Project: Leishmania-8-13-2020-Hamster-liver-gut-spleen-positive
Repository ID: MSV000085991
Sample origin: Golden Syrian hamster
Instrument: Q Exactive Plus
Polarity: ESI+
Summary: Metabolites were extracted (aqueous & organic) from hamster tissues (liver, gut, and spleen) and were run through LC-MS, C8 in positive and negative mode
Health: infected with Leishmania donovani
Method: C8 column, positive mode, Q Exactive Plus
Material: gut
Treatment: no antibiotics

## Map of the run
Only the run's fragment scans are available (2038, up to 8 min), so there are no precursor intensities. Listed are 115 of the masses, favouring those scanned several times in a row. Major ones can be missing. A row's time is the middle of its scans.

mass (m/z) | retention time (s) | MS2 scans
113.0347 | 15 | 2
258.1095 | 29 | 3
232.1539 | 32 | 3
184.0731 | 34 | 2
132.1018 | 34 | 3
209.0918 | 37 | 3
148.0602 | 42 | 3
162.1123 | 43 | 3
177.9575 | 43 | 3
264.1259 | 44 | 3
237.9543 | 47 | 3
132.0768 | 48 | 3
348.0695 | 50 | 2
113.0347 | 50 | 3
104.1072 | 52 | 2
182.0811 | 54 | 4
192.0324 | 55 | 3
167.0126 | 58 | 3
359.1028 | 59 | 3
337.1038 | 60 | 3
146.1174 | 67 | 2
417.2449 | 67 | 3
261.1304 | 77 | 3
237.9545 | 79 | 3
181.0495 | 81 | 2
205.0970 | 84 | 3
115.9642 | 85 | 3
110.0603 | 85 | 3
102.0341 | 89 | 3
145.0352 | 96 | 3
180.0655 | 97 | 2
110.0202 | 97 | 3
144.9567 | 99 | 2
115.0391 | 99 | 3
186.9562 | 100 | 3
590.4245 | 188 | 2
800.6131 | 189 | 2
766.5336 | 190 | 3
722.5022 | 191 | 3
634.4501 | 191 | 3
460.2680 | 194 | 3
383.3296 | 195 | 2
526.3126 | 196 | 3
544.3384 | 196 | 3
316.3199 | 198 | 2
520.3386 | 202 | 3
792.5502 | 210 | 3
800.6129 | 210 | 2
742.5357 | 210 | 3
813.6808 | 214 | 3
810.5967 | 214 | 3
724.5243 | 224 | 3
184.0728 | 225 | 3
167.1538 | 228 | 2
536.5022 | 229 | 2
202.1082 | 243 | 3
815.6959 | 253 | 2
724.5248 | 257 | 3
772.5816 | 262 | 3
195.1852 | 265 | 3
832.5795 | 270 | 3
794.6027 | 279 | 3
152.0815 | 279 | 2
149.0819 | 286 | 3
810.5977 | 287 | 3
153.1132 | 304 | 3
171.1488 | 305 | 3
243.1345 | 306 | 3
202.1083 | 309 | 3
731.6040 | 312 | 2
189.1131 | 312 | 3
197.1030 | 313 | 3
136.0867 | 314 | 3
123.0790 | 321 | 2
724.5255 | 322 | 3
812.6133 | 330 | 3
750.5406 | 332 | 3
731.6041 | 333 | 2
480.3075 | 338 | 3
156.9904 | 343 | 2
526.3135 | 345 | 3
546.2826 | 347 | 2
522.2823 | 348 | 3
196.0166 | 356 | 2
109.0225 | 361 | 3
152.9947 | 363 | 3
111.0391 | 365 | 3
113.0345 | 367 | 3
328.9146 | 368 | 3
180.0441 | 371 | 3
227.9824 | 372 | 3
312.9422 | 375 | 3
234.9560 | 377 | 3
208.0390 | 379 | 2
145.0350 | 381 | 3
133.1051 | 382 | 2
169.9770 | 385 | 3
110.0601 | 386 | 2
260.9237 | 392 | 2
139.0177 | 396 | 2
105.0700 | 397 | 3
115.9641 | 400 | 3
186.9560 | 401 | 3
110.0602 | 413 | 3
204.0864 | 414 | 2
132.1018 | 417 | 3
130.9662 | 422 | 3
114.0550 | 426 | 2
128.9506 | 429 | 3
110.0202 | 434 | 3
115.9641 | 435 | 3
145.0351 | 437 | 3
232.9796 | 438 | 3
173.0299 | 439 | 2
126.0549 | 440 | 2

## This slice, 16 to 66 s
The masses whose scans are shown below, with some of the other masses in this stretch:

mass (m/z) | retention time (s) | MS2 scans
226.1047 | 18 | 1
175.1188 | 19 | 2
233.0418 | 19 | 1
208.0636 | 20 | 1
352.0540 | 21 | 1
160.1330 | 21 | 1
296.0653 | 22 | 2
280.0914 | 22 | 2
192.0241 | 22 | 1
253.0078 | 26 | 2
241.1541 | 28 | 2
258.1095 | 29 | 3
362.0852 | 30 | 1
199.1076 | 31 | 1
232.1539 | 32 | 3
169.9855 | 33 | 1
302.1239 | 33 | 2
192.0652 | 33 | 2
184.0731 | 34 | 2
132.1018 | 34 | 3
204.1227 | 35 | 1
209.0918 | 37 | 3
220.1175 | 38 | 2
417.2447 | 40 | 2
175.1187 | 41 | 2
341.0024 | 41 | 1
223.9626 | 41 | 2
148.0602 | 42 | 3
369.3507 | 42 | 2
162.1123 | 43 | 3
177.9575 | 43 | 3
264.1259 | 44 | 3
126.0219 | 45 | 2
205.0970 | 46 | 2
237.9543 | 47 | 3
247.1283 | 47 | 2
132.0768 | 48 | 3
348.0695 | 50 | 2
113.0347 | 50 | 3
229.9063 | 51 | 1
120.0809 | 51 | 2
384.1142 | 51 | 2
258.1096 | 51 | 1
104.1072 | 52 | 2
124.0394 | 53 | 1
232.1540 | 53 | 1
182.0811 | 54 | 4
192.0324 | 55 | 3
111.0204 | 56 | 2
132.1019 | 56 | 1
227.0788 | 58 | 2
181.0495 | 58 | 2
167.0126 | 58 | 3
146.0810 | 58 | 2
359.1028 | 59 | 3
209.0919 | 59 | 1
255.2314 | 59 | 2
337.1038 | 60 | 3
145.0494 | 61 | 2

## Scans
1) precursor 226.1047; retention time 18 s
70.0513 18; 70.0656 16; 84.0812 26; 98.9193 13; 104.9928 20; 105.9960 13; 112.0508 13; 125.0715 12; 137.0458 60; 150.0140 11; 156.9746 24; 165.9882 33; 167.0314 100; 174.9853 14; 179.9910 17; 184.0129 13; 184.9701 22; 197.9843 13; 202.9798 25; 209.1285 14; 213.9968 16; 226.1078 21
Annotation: Ion formula C9H17NNaO4+; adduct and structure open. This ion alone may not settle the call.

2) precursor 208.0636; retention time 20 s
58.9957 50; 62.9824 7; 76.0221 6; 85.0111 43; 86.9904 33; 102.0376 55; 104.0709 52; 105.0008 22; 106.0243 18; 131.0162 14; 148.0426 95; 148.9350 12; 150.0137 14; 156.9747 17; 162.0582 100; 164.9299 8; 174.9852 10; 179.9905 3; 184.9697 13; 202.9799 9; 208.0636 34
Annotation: Ion C7H14NO4S+, likely [M+H]+ of C7H13NO4S; structure open. Class: Carboxylic acids and derivatives.
Assigned peaks: m/z 208.0636 precursor; m/z 162.0582 C6H12NO2S+ (loss of CH2O2); m/z 148.0426 C5H10NO2S+ (loss of C2H4O2); m/z 131.0162 C5H7O2S+ (loss of C2H7NO2); m/z 105.0008 C3H5O2S+ (loss of C4H9NO2); m/z 104.0709 C4H10NO2+ (loss of C3H4O2S); m/z 102.0376 C4H8NS+ (loss of C3H6O4); m/z 86.9904 C3H3OS+ (loss of C4H11NO3); m/z 85.0111 C4H5S+ (loss of C3H9NO4); m/z 76.0221 C2H6NS+ (loss of C5H8O4); m/z 58.9957 C2H3S+ (loss of C5H11NO4)
Ranked candidates for C7H13NO4S [M+H]+: CC(CC(=O)O)NC(CS)C(=O)O (in silico) (21%); COC(=O)C(C)NC(CS)C(=O)O (in silico) (3%); something else (76%)

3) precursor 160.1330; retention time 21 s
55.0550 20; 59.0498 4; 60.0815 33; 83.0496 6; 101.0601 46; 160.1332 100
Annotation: Ion formula C8H18NO2+; adduct and structure open.
Assigned peaks: m/z 160.1332 precursor; m/z 101.0601 C5H9O2+ (loss of C3H9N); m/z 83.0496 C5H7O+; m/z 60.0815 C3H10N+ (loss of C5H8O2); m/z 59.0498 C3H7O+ (loss of C5H11NO); m/z 55.0550 C4H7+ (loss of C4H11NO2)

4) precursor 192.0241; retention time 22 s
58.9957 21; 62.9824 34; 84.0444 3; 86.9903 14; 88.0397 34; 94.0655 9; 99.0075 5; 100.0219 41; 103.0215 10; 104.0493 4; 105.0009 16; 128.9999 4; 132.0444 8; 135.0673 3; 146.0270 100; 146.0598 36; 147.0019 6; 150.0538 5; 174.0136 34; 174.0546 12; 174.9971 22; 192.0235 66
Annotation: Losses from the precursor: H2O to 174.0136, C5H7NO3 to 62.9824. No confident formula. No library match.

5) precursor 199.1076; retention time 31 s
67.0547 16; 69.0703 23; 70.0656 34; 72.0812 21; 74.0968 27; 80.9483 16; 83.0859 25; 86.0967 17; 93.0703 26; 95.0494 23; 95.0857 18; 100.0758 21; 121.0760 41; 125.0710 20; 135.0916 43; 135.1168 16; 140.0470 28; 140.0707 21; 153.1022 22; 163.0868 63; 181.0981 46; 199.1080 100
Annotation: Ion C9H15N2O3+, likely [M+H]+ of C9H14N2O3; structure open.
Assigned peaks: m/z 199.1080 precursor; m/z 181.0981 C9H13N2O2+ (loss of H2O); m/z 163.0868 C9H11N2O+ (loss of 2 H2O); m/z 153.1022 C8H13N2O+ (loss of CH2O2); m/z 140.0707 C7H10NO2+ (loss of C2H5NO); m/z 140.0470 C7H8O3+•; m/z 135.0916 C8H11N2+ (loss of CH2O2 + H2O); m/z 125.0710 C6H9N2O+ (loss of C3H6O2); m/z 121.0760 C7H9N2+ (loss of C2H6O3); m/z 100.0758 C5H10NO+ (loss of C4H5NO2); m/z 95.0857 C7H11+ (loss of C2H4N2O3); m/z 95.0494 C6H7O+ (loss of C3H8N2O2); m/z 93.0703 C7H9+ (loss of C2H6N2O3); m/z 86.0967 C5H12N+ (loss of C4H3NO3); m/z 83.0859 C6H11+ (loss of C3H4N2O3); m/z 74.0968 C4H12N+ (loss of C5H3NO3); m/z 72.0812 C4H10N+ (loss of C5H5NO3); m/z 70.0656 C4H8N+ (loss of C5H7NO3); m/z 69.0703 C5H9+ (loss of C4H6N2O3); m/z 67.0547 C5H7+ (loss of C4H8N2O3)
Ranked candidates for C9H14N2O3 [M+H]+: Metharbital, CCC1(CC)C(=O)NC(=O)N(C)C1=O (20%); 2-Methyl-3-(2',3',4'-trihydroxybutyl)pyrazine, Cc1nccnc1CC(O)C(O)CO (4%); something else (76%)

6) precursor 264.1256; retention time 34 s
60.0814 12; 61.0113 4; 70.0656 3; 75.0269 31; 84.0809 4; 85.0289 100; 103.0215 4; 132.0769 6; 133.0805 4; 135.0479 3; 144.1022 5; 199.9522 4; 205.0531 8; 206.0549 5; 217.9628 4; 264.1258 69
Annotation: Ion formula C11H22NO4S+; adduct and structure open.
Assigned peaks: m/z 264.1258 precursor; m/z 205.0531 C8H13O4S+ (loss of C3H9N); m/z 144.1022 C7H14NO2+ (loss of C4H8O2S); m/z 103.0215 C4H7OS+ (loss of C7H15NO3); m/z 85.0289 C4H5O2+ (loss of C7H17NO2S); m/z 75.0269 C3H7S+ (loss of C8H15NO4); m/z 61.0113 C2H5S+; m/z 60.0814 C3H10N+

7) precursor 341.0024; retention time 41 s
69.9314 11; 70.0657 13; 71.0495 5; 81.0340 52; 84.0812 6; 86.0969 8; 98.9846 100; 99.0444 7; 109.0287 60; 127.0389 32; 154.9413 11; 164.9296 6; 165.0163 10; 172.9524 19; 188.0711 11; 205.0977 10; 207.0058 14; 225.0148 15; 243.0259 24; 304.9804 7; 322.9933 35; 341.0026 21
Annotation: Losses from the precursor: H2O to 322.9933, H3PO4 to 243.0259. Low-mass fragments fit 99.0444 C5H7O2+, 86.0969 C5H12N+, 84.0812 C5H10N+, 81.0340 C5H5O+, 71.0495 C4H7O+, 70.0657 C4H8N+. No confident formula. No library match.

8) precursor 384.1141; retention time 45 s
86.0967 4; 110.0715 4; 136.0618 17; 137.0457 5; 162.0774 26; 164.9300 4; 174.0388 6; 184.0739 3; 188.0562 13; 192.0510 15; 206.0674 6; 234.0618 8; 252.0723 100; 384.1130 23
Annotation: S-N6-succinyladenosine, C14H17N5O8, [M+H]+, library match (level 2). SMILES O=C(O)CC(Nc1ncnc2c1ncn2C1OC(CO)C(O)C1O)C(=O)O. Belongs to Nucleosides, nucleotides, and analogues / Purine nucleosides.

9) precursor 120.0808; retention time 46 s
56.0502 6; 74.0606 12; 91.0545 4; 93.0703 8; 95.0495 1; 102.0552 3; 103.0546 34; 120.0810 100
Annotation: Ion formula C8H10N+; adduct and structure open.
Assigned peaks: m/z 120.0810 precursor; m/z 103.0546 C8H7+ (loss of NH3); m/z 93.0703 C7H9+ (loss of HCN); m/z 91.0545 C7H7+ (loss of CH3N); m/z 56.0502 C3H6N+ (loss of C5H4)

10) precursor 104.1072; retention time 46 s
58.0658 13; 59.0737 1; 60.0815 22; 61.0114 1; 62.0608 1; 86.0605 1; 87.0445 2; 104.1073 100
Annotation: Best structure, with high confidence: Choline, C[N+](C)(C)CCO (C5H14NO, [M]+). Class: Organonitrogen compounds.
Assigned peaks: m/z 104.1073 precursor; m/z 62.0608 C2H8NO+ (loss of C3H6); m/z 60.0815 C3H10N+ protonated trimethylamine; m/z 58.0658 C3H8N+ dimethyliminium
Ranked candidates for C5H14NO [M]+: Choline, C[N+](C)(C)CCO (93%); something else (7%)

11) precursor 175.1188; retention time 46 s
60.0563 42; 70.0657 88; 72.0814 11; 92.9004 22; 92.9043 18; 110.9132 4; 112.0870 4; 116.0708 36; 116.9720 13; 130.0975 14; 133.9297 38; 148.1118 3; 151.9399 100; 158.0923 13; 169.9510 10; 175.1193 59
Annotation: Ion formula C6H15N4O2+; adduct and structure open. Class: Carboxylic acids and derivatives. May be an in-source fragment.
Assigned peaks: m/z 175.1193 precursor; m/z 158.0923 C6H12N3O2+ (loss of NH3); m/z 130.0975 C5H12N3O+ (loss of CH3NO); m/z 116.0708 C5H10NO2+ (loss of CH5N3); m/z 112.0870 C5H10N3+ (loss of CH5NO2); m/z 72.0814 C4H10N+ (loss of C2H5N3O2); m/z 70.0657 C4H8N+ (loss of C2H7N3O2)

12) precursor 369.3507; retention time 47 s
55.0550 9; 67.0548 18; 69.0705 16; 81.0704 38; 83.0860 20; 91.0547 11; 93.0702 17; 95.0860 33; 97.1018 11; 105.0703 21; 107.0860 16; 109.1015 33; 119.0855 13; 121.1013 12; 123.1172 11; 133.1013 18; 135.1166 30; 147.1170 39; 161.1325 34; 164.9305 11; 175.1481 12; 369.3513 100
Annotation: Precursor ion composition C27H45+; no structure assigned.
Assigned peaks: m/z 369.3513 precursor; m/z 175.1481 C13H19+ (loss of C14H26); m/z 161.1325 C12H17+; m/z 147.1170 C11H15+; m/z 135.1166 C10H15+; m/z 133.1013 C10H13+; m/z 123.1172 C9H15+; m/z 121.1013 C9H13+; m/z 119.0855 C9H11+; m/z 109.1015 C8H13+; m/z 107.0860 C8H11+; m/z 105.0703 C8H9+; m/z 97.1018 C7H13+; m/z 95.0860 C7H11+; m/z 93.0702 C7H9+; m/z 91.0547 C7H7+; m/z 83.0860 C6H11+; m/z 81.0704 C6H9+; m/z 69.0705 C5H9+; m/z 67.0548 C5H7+; m/z 55.0550 C4H7+

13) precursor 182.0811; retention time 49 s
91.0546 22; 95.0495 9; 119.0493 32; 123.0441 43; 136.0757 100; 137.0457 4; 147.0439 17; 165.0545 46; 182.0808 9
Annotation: Ion formula C9H12NO3+; adduct and structure open. Class: Carboxylic acids and derivatives.
Assigned peaks: m/z 182.0808 precursor; m/z 165.0545 C9H9O3+ (loss of NH3); m/z 147.0439 C9H7O2+ (loss of H2O + NH3); m/z 136.0757 C8H10NO+ (loss of CH2O2); m/z 123.0441 C7H7O2+ (loss of C2H5NO); m/z 119.0493 C8H7O+ (loss of CH5NO2); m/z 95.0495 C6H7O+ (loss of C3H5NO2); m/z 91.0546 C7H7+ (loss of C2H5NO3)

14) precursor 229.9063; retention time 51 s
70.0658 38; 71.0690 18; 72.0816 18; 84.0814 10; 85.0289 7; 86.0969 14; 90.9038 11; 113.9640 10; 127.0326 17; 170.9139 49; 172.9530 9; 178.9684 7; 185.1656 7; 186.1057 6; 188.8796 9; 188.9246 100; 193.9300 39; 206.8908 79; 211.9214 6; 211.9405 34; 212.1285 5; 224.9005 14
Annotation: Likely inorganic or metal-containing ion.

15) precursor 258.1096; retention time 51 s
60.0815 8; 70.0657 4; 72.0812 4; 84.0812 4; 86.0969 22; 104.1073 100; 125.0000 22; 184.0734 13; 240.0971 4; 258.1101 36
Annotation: Putatively Glycero-3-phosphocholine (C8H21NO6P, [M]+): C[N+](C)(C)CCOP(=O)(O)OCC(O)CO.
Assigned peaks: m/z 258.1101 precursor; m/z 184.0734 C5H15NO4P+ (loss of C3H6O2); m/z 125.0000 C2H6O4P+ (loss of C6H15NO2); m/z 104.1073 C5H14NO+ (loss of C3H7O5P); m/z 86.0969 C5H12N+ (loss of C3H9O6P); m/z 60.0815 C3H10N+ (loss of C5H11O6P)

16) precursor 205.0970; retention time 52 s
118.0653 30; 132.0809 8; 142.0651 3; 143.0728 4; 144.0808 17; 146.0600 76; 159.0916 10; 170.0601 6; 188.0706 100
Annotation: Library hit: Tryptophan; C11H12N2O2; [M+H]+; NC(Cc1c[nH]c2ccccc12)C(=O)O. Ambiguous: O=C(O)CNCc1c[nH]c2ccccc12 fits too.
Assigned peaks: m/z 188.0706 C11H10NO2+ (loss of NH3); m/z 170.0601 C11H8NO+ (loss of H2O + NH3); m/z 159.0916 C10H11N2+ (loss of CH2O2); m/z 146.0600 C9H8NO+ (loss of C2H5NO); m/z 144.0808 C10H10N+ (loss of CH3NO2); m/z 142.0651 C10H8N+ (loss of CH5NO2); m/z 132.0809 C9H10N+ (loss of C2H3NO2); m/z 118.0653 C8H8N+ (loss of C3H5NO2)

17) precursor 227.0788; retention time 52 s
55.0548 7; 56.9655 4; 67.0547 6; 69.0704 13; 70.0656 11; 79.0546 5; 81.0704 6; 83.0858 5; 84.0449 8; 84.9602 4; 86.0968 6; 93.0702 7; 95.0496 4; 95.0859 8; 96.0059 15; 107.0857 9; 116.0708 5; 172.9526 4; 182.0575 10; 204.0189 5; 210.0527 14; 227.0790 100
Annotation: Ion C11H12N2NaO2+, likely [M+Na]+ of C11H12N2O2; structure open.
Assigned peaks: m/z 227.0790 precursor; m/z 210.0527 C11H9NNaO2+ (loss of NH3); m/z 182.0575 C10H9NNaO+ (loss of CH3NO); m/z 116.0708 C5H10NO2+ (loss of C6H2NNa); m/z 107.0857 C8H11+ (loss of C3HN2NaO2); m/z 96.0059 C2H3NNaO2+ (loss of C9H9N); m/z 95.0859 C7H11+ (loss of C4HN2NaO2); m/z 95.0496 C6H7O+ (loss of C5H5N2NaO); m/z 93.0702 C7H9+ (loss of C4H3N2NaO2); m/z 84.0449 C4H6NO+ (loss of C7H6NNaO); m/z 81.0704 C6H9+ (loss of C5H3N2NaO2); m/z 79.0546 C6H7+ (loss of C5H5N2NaO2); m/z 70.0656 C4H8N+ (loss of C7H4NNaO2); m/z 69.0704 C5H9+ (loss of C6H3N2NaO2); m/z 67.0547 C5H7+ (loss of C6H5N2NaO2); m/z 55.0548 C4H7+ (loss of C7H5N2NaO2)
Ranked candidates for C11H12N2O2 [M+Na]+: Tryptophan, NC(Cc1c[nH]c2ccccc12)C(=O)O (31%); something else (69%)

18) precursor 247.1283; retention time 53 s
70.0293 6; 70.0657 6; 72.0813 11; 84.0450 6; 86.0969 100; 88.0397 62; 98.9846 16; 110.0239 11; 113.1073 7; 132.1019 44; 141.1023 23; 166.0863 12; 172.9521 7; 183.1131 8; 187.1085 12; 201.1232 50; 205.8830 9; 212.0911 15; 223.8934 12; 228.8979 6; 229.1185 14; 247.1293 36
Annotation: Level 3: C10H18N2O5 | [M+H]+ | aspartylleucine or isomer | CC(C)CC(NC(=O)C(N)CC(=O)O)C(=O)O. Class: Organic acids and derivatives > Carboxylic acids and derivatives.
Assigned peaks: m/z 247.1293 precursor; m/z 229.1185 C10H17N2O4+ (loss of H2O); m/z 212.0911 C10H14NO4+ (loss of H2O + NH3); m/z 201.1232 C9H17N2O3+ (loss of CH2O2); m/z 187.1085 C8H15N2O3+ (loss of C2H4O2); m/z 183.1131 C9H15N2O2+ (loss of CH2O2 + H2O); m/z 166.0863 C9H12NO2+; m/z 141.1023 C7H13N2O+ (loss of C3H6O4); m/z 132.1019 C6H14NO2+ (loss of C4H5NO3); m/z 113.1073 C6H13N2+ (loss of C4H6O5); m/z 110.0239 C5H4NO2+; m/z 88.0397 C3H6NO2+ (loss of C7H13NO3); m/z 86.0969 C5H12N+ (loss of C5H7NO5); m/z 84.0450 C4H6NO+ (loss of C6H13NO4); m/z 72.0813 C4H10N+ (loss of C6H9NO5); m/z 70.0657 C4H8N+ (loss of C6H11NO5); m/z 70.0293 C3H4NO+ (loss of C7H15NO4)

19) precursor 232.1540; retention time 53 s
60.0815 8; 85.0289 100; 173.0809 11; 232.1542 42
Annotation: [M]+ of CAR 4:0, C11H22NO4; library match, given at the level the spectrum supports. Class: acylcarnitine.
Assigned peaks: m/z 232.1542 precursor; m/z 173.0809 C8H13O4+ (loss of C3H9N); m/z 85.0289 C4H5O2+ (loss of C7H17NO2); m/z 60.0815 C3H10N+ (loss of C8H12O4)

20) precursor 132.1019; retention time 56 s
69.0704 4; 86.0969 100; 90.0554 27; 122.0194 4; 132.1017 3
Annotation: Ion C6H14NO2+, likely [M+H]+ of C6H13NO2; structure open. Class: Carboxylic acids and derivatives.
Assigned peaks: m/z 132.1017 precursor; m/z 90.0554 C3H8NO2+ (loss of C3H6); m/z 86.0969 C5H12N+ (loss of CH2O2); m/z 69.0704 C5H9+ (loss of CH5NO2)
Ranked candidates for C6H13NO2 [M+H]+: Leucine, CC(C)CC(N)C(=O)O (15%); Isoleucine, CCC(C)C(N)C(=O)O (13%); Norleucine, CCCCC(N)C(=O)O (3%); something else (69%)

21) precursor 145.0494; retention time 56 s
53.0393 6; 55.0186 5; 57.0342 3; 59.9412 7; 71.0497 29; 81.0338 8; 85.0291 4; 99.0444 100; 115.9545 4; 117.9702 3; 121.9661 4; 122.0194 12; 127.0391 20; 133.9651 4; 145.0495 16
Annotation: Ion formula C6H9O4+; adduct and structure open.
Assigned peaks: m/z 145.0495 precursor; m/z 127.0391 C6H7O3+ (loss of H2O); m/z 99.0444 C5H7O2+ (loss of CH2O2); m/z 85.0291 C4H5O2+ (loss of C2H4O2); m/z 81.0338 C5H5O+ (loss of CH2O2 + H2O); m/z 71.0497 C4H7O+ (loss of C2H2O3); m/z 55.0186 C3H3O+ (loss of C3H6O3); m/z 53.0393 C4H5+ (loss of C2H4O4)

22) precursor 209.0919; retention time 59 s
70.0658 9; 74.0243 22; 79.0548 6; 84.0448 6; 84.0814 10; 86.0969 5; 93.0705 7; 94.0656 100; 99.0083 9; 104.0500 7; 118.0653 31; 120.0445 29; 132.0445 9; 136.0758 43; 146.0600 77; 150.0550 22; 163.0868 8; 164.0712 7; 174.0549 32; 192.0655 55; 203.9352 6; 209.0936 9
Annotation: Putatively Kynurenine (C10H12N2O3, [M+H]+): Nc1ccccc1C(=O)CC(N)C(=O)O.
Assigned peaks: m/z 209.0936 precursor; m/z 192.0655 C10H10NO3+ (loss of NH3); m/z 174.0549 C10H8NO2+ (loss of H2O + NH3); m/z 164.0712 C9H10NO2+ (loss of CH3NO); m/z 163.0868 C9H11N2O+ (loss of CH2O2); m/z 150.0550 C8H8NO2+ (loss of C2H5NO); m/z 146.0600 C9H8NO+ (loss of CH5NO2); m/z 136.0758 C8H10NO+ (loss of C2H3NO2); m/z 132.0445 C8H6NO+ (loss of C2H7NO2); m/z 120.0445 C7H6NO+ (loss of C3H7NO2); m/z 118.0653 C8H8N+ (loss of C2H5NO3); m/z 104.0500 C7H6N+ (loss of C3H7NO3); m/z 99.0083 C4H3O3+ (loss of C6H10N2); m/z 94.0656 C6H8N+ (loss of C4H5NO3); m/z 74.0243 C2H4NO2+ (loss of C8H9NO)

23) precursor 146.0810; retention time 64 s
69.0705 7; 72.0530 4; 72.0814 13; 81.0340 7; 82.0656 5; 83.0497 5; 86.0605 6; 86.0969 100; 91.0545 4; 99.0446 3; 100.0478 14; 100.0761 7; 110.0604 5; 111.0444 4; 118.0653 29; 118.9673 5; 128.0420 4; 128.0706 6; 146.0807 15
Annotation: Tentative composition C6H12NO3+.
Assigned peaks: m/z 146.0807 precursor; m/z 128.0706 C6H10NO2+ (loss of H2O); m/z 110.0604 C6H8NO+ (loss of 2 H2O); m/z 100.0761 C5H10NO+ (loss of CH2O2); m/z 86.0605 C4H8NO+ (loss of C2H4O2); m/z 83.0497 C5H7O+ (loss of CH5NO2); m/z 82.0656 C5H8N+ (loss of CH2O2 + H2O); m/z 81.0340 C5H5O+; m/z 72.0814 C4H10N+ (loss of C2H2O3); m/z 69.0705 C5H9+ (loss of CH3NO3)

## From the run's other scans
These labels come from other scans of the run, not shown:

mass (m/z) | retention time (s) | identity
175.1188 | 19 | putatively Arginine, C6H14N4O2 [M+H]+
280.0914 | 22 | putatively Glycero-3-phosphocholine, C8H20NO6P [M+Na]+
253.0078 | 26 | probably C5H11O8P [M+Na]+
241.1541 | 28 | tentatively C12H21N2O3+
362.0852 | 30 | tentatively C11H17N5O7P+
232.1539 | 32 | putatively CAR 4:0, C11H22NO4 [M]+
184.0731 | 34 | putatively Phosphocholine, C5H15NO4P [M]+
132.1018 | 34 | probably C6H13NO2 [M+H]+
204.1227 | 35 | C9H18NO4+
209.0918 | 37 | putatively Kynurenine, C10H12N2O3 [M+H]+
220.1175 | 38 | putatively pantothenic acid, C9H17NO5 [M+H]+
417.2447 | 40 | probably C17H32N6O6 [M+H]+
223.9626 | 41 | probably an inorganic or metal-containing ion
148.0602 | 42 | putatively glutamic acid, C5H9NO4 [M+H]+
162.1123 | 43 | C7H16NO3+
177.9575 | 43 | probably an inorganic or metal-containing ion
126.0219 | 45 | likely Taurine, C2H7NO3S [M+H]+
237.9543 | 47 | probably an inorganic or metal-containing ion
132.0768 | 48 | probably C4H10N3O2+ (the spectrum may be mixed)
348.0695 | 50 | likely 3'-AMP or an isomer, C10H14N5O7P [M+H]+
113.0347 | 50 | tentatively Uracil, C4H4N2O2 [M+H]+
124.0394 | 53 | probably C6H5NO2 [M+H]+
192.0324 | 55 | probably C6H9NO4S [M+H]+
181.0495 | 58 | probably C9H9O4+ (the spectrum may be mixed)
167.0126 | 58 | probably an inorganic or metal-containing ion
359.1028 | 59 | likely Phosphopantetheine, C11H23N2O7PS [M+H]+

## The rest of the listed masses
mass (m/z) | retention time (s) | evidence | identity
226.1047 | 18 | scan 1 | probably C9H17NNaO4+
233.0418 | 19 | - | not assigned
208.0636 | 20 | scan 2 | probably C7H13NO4S [M+H]+
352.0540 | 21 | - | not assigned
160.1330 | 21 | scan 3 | C8H18NO2+
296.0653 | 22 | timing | probably [M+K]+ of the molecule that gives 280.0914 (putatively Glycero-3-phosphocholine)
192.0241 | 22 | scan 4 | not assigned
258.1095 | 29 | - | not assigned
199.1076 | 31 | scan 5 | probably C9H14N2O3 [M+H]+
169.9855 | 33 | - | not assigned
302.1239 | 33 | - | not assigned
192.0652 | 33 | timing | probably [M+H-NH3]+ of the molecule that gives 209.0918 (putatively Kynurenine)
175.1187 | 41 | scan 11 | C6H15N4O2+
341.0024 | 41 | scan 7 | not assigned
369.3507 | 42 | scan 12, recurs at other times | C27H45+ (perhaps background, or a peak's tail)
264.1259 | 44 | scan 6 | C11H22NO4S+
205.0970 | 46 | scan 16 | putatively Tryptophan or an isomer, C11H12N2O2 [M+H]+
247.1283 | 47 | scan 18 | tentatively aspartylleucine or an isomer, C10H18N2O5 [M+H]+
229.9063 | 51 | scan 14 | probably an inorganic or metal-containing ion
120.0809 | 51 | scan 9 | C8H10N+
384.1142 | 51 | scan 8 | putatively S-N6-succinyladenosine, C14H17N5O8 [M+H]+
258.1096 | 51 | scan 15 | putatively Glycero-3-phosphocholine, C8H21NO6P [M]+
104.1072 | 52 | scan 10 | Choline, C5H14NO [M]+
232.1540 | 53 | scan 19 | putatively CAR 4:0, C11H22NO4 [M]+
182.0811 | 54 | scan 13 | C9H12NO3+
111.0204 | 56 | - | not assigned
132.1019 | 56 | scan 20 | probably C6H13NO2 [M+H]+
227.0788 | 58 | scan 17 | probably C11H12N2O2 [M+Na]+
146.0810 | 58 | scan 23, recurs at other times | tentatively C6H12NO3+ (perhaps background, or a peak's tail)
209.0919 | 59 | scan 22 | putatively Kynurenine, C10H12N2O3 [M+H]+
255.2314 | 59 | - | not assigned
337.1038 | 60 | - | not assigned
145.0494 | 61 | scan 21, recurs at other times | C6H9O4+ (perhaps background, or a peak's tail)

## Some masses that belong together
- At 22 s, 2 masses probably come from one molecule, putatively Glycero-3-phosphocholine (C8H20NO6P): 280.0914 [M+Na]+ and 296.0653 [M+K]+.
- At 37 s, 2 masses probably come from one molecule, putatively Kynurenine (C10H12N2O3): 209.0918 [M+H]+ and 192.0652 [M+H-NH3]+.